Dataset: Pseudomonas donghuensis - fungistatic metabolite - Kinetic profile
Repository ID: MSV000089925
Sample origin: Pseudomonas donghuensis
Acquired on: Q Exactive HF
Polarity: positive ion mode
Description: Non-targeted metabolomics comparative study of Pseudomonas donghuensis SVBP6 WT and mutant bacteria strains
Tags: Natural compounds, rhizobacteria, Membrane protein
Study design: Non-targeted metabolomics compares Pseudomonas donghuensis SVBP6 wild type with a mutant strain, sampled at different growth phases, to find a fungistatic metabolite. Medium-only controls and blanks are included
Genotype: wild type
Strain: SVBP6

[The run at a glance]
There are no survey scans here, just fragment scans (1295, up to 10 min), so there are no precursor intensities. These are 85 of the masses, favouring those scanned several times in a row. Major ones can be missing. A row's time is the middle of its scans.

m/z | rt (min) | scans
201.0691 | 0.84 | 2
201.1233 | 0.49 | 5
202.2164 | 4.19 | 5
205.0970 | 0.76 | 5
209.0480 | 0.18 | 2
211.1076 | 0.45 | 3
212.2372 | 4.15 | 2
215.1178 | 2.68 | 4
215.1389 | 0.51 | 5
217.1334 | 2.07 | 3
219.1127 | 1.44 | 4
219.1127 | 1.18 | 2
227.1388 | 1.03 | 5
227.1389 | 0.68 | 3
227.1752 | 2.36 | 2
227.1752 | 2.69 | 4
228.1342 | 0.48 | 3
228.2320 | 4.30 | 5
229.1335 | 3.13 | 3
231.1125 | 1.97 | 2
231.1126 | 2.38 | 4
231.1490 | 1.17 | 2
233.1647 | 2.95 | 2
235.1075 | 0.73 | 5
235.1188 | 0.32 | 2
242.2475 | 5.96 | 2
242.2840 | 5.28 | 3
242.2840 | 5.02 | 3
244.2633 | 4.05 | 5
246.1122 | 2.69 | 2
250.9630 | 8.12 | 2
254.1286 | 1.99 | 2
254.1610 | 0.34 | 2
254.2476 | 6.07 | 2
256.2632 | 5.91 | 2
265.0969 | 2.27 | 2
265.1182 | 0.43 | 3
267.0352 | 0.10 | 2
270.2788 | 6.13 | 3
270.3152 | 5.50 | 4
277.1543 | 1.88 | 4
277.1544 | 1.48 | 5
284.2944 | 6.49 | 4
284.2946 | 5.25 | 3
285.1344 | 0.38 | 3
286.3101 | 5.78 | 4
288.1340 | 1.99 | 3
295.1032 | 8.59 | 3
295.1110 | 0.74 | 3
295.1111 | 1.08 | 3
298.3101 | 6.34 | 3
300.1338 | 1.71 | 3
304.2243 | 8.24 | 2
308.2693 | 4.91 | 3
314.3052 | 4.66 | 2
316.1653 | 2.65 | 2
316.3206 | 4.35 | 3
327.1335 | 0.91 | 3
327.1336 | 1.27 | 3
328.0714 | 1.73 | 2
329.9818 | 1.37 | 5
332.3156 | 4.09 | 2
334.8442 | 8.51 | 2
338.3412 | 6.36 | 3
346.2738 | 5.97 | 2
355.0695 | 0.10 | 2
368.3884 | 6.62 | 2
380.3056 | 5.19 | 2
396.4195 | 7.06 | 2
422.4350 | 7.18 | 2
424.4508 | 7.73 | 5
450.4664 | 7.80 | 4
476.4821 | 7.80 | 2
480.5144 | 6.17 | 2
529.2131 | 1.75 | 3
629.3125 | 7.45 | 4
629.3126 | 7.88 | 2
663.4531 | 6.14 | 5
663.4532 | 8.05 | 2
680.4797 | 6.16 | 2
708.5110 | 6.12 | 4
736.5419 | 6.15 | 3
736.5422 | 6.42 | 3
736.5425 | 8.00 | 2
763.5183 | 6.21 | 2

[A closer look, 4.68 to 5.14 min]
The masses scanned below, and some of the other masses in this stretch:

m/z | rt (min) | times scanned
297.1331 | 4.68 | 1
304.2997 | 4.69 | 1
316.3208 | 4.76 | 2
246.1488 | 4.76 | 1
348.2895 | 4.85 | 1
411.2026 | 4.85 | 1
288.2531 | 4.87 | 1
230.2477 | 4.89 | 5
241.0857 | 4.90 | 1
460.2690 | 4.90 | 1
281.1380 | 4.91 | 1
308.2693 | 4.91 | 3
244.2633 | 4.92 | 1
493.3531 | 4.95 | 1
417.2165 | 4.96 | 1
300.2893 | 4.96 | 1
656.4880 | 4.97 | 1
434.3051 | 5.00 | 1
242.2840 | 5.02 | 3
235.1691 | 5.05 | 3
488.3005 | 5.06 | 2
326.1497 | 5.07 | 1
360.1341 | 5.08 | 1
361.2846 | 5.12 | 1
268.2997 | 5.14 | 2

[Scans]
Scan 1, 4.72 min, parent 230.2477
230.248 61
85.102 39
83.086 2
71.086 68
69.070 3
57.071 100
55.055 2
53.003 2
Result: The ion is C14H32NO+. Estimated probability 1.00.
Assigned peaks:
  230.248: precursor
  85.102: C6H13+ loss of C8H19NO
  71.086: C5H11+ loss of C9H21NO
  57.071: C4H9+ loss of C10H23NO

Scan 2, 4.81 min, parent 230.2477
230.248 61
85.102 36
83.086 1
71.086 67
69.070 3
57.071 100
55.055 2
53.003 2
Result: The ion is C14H32NO+. Estimated probability 1.00.
Assigned peaks:
  230.248: precursor
  85.102: C6H13+ loss of C8H19NO
  71.086: C5H11+ loss of C9H21NO
  57.071: C4H9+ loss of C10H23NO

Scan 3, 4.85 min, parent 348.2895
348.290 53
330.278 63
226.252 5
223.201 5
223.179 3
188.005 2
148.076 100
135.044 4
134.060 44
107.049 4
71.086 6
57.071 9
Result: The ion is C22H38NO2+. Estimated probability 1.00. Class: Organooxygen compounds.
Assigned peaks:
  348.290: precursor
  330.278: C22H36NO+ loss of H2O
  148.076: C9H10NO+
  135.044: C8H7O2+
  134.060: C8H8NO+
  107.049: C7H7O+
  71.086: C5H11+
  57.071: C4H9+

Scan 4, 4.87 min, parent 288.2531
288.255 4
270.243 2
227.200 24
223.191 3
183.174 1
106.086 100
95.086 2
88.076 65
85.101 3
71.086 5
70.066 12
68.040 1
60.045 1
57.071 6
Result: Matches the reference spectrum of Lauryl diethanolamide. Formula C16H33NO3, ion [M+H]+, structure C(O)CN(CCO)C(=O)CCCCCCCCCCC. Branching and double-bond position are not determined by this spectrum.
Assigned peaks:
  288.255: precursor
  270.243: C16H32NO2+ loss of H2O
  227.200: C14H27O2+ loss of C2H7NO
  106.086: C4H12NO2+ loss of C12H22O
  95.086: C7H11+
  88.076: C4H10NO+
  85.101: C6H13+
  71.086: C5H11+
  70.066: C4H8N+
  57.071: C4H9+

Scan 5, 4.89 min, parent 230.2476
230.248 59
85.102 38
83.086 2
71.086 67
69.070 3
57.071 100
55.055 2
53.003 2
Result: The ion is C14H32NO+. Estimated probability 1.00.
Assigned peaks:
  230.248: precursor
  85.102: C6H13+ loss of C8H19NO
  71.086: C5H11+ loss of C9H21NO
  57.071: C4H9+ loss of C10H23NO

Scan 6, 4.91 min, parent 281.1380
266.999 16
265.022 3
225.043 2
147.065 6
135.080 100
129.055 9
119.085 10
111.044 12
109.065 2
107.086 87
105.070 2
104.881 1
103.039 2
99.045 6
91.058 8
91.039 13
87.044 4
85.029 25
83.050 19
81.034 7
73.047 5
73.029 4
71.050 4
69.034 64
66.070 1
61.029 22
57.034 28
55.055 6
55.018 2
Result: The ion is C15H21O5+. Estimated probability 1.00.
Chance of each structure for C15H22O6 [M+H-H2O]+:
  Cc1ccc(C2OC(CO)C(O)C(C(O)CO)O2)cc1C, p=27%
  Cc1ccc(C2OCC(O)C(C(O)C(O)CO)O2)cc1C, p=9%
  Cc1ccc(C2OCC(O)C(C(O)C(O)CO)O2)c(C)c1, p=7%
  not listed, p=57%
Assigned peaks:
  147.065: C6H11O4+ loss of C9H10O
  135.080: C9H11O+ loss of C6H10O4
  129.055: C6H9O3+ loss of C9H12O2
  119.085: C9H11+ loss of C6H10O5
  111.044: C6H7O2+ loss of C9H14O3
  107.086: C8H11+ loss of C7H10O5
  99.045: C5H7O2+ loss of C10H14O3
  91.039: C3H7O3+ loss of C12H14O2
  87.044: C4H7O2+ loss of C11H14O3
  85.029: C4H5O2+ loss of C11H16O3
  83.050: C5H7O+ loss of C10H14O4
  81.034: C5H5O+
  69.034: C4H5O+
  61.029: C2H5O2+
  57.034: C3H5O+
  55.055: C4H7+

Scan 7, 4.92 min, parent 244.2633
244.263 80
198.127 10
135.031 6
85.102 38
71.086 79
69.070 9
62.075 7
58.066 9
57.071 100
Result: The ion is C15H34NO+. Estimated probability 1.00.
Assigned peaks:
  244.263: precursor
  85.102: C6H13+ loss of C9H21NO
  71.086: C5H11+ loss of C10H23NO
  69.070: C5H9+
  58.066: C3H8N+ loss of C12H26O
  57.071: C4H9+ loss of C11H25NO

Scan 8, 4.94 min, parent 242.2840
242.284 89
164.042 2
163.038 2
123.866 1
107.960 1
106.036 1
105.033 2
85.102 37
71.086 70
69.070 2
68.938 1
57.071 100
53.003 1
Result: The ion is C16H36N+. Estimated probability 1.00.
Assigned peaks:
  242.284: precursor
  85.102: C6H13+ loss of C10H23N
  71.086: C5H11+ loss of C11H25N
  57.071: C4H9+ loss of C12H27N

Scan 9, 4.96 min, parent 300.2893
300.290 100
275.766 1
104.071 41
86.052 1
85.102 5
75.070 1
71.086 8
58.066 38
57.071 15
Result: The ion is C18H38NO2+. Estimated probability 1.00.
Chance of each structure:
  laurcetium, CCCCCCCCCCCC[N+](C)(C)CC(=O)OCC as [M]+, p=6%
  carboxymethyl-dimethyl-tetradecylazanium, CCCCCCCCCCCCCC[N+](C)(C)CC(=O)O as [M+H]+, p=4%
  not listed, p=90%
Assigned peaks:
  300.290: precursor
  104.071: C4H10NO2+ loss of C14H28
  85.102: C6H13+
  71.086: C5H11+
  58.066: C3H8N+
  57.071: C4H9+

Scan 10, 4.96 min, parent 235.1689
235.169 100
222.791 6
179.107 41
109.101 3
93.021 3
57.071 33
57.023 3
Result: Likely formula C15H22O2 ([M+H]+, ion C15H23O2+). Estimated probability 0.97.
Chance of each structure for C15H22O2 [M+H]+:
  3,5-Ditert-butyl-4-hydroxybenzaldehyde, CC(C)(C)c1cc(C=O)cc(C(C)(C)C)c1O, p=35%
  3,5-Di-tert-butylsalicylaldehyde, CC(C)(C)c1cc(C=O)c(O)c(C(C)(C)C)c1, p=7%
  not listed, p=58%
Assigned peaks:
  235.169: precursor
  179.107: C11H15O2+ loss of C4H8
  109.101: C8H13+ loss of C7H10O2
  57.071: C4H9+ loss of C11H14O2

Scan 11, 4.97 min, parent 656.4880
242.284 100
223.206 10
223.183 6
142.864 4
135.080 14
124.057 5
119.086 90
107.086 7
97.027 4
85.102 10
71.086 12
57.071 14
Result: The ion is best explained as C40H66NO6+.
Assigned peaks:
  242.284: C16H36N+
  223.206: C15H27O+
  135.080: C9H11O+
  119.086: C9H11+
  107.086: C8H11+
  85.102: C6H13+
  71.086: C5H11+
  57.071: C4H9+

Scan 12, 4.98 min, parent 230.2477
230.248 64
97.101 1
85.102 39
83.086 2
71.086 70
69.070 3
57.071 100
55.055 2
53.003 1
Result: The ion is C14H32NO+. Estimated probability 1.00.
Assigned peaks:
  230.248: precursor
  85.102: C6H13+ loss of C8H19NO
  71.086: C5H11+ loss of C9H21NO
  57.071: C4H9+ loss of C10H23NO

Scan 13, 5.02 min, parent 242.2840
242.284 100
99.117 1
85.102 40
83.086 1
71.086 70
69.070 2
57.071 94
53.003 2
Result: The ion is C16H36N+. Estimated probability 1.00. Class: Organonitrogen compounds.
Assigned peaks:
  242.284: precursor
  85.102: C6H13+ loss of C10H23N
  71.086: C5H11+ loss of C11H25N
  57.071: C4H9+ loss of C12H27N

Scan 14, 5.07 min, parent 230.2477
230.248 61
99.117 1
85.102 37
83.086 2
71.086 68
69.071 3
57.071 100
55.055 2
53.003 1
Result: The ion is C14H32NO+. Estimated probability 1.00.
Assigned peaks:
  230.248: precursor
  85.102: C6H13+ loss of C8H19NO
  71.086: C5H11+ loss of C9H21NO
  57.071: C4H9+ loss of C10H23NO

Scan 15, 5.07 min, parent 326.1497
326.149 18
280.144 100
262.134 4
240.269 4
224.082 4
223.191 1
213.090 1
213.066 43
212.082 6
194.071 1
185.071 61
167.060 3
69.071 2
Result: Likely formula C18H19N3O3 ([M+H]+, ion C18H20N3O3+). Estimated probability 1.00.
Chance of each structure for C18H19N3O3 [M+H]+:
  CCC(C)C(NC(=O)c1cc2c(cn1)[nH]c1ccccc12)C(=O)O, p=5%
  CC(C)CC(NC(=O)c1nccc2c1[nH]c1ccccc12)C(=O)O (in silico), p=4%
  CC(C)CC(NC(=O)c1cc2c(cn1)[nH]c1ccccc12)C(=O)O, p=3%
  not listed, p=88%
Assigned peaks:
  326.149: precursor
  280.144: C17H18N3O+ loss of CH2O2
  262.134: C17H16N3+ loss of CH2O2 + H2O
  213.066: C12H9N2O2+ loss of C6H11NO
  212.082: C12H10N3O+ loss of C6H10O2
  185.071: C11H9N2O+ loss of C7H11NO2

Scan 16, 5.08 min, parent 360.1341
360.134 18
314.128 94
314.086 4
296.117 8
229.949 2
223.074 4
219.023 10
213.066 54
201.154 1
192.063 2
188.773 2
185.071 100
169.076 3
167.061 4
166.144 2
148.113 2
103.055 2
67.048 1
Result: The ion is C21H18N3O3+. Estimated probability 1.00. Class: Carboxylic acids and derivatives.
Assigned peaks:
  360.134: precursor
  314.128: C20H16N3O+ loss of CH2O2
  213.066: C12H9N2O2+ loss of C9H9NO
  185.071: C11H9N2O+ loss of C10H9NO2
  167.061: C11H7N2+ loss of C10H11NO3

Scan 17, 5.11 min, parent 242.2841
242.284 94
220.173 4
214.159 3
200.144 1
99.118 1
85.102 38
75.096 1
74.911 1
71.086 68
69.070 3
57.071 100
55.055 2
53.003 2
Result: The ion is C16H36N+. Estimated probability 1.00. Class: Organonitrogen compounds.
Assigned peaks:
  242.284: precursor
  85.102: C6H13+ loss of C10H23N
  71.086: C5H11+ loss of C11H25N
  57.071: C4H9+ loss of C12H27N

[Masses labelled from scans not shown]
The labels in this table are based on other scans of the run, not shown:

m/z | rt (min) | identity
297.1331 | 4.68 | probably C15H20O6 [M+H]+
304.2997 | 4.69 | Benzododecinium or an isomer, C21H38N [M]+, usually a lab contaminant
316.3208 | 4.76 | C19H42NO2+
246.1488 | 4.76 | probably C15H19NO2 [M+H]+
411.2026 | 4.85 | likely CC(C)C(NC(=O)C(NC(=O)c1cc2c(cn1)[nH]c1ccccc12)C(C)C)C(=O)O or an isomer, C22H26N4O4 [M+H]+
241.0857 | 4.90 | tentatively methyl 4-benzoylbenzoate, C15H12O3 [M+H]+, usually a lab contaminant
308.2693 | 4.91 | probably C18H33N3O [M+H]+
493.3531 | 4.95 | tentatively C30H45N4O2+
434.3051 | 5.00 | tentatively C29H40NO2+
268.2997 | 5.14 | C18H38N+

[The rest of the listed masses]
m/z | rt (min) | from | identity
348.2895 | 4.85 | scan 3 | C22H38NO2+
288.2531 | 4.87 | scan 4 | putatively Lauryl diethanolamide or an isomer, C16H33NO3 [M+H]+, usually a lab contaminant
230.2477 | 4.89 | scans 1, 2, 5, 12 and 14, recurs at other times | C14H32NO+ (perhaps background, or a peak's tail)
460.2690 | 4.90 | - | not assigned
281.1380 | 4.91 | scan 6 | C15H21O5+
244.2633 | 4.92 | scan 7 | C15H34NO+
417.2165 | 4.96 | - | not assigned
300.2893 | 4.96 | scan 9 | C18H38NO2+
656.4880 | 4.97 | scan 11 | C40H66NO6+
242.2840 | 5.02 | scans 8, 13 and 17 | C16H36N+
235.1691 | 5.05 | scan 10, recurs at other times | probably C15H22O2 [M+H]+ (perhaps background, or a peak's tail)
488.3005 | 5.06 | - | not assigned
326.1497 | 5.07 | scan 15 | probably C18H19N3O3 [M+H]+
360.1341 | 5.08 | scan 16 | C21H18N3O3+
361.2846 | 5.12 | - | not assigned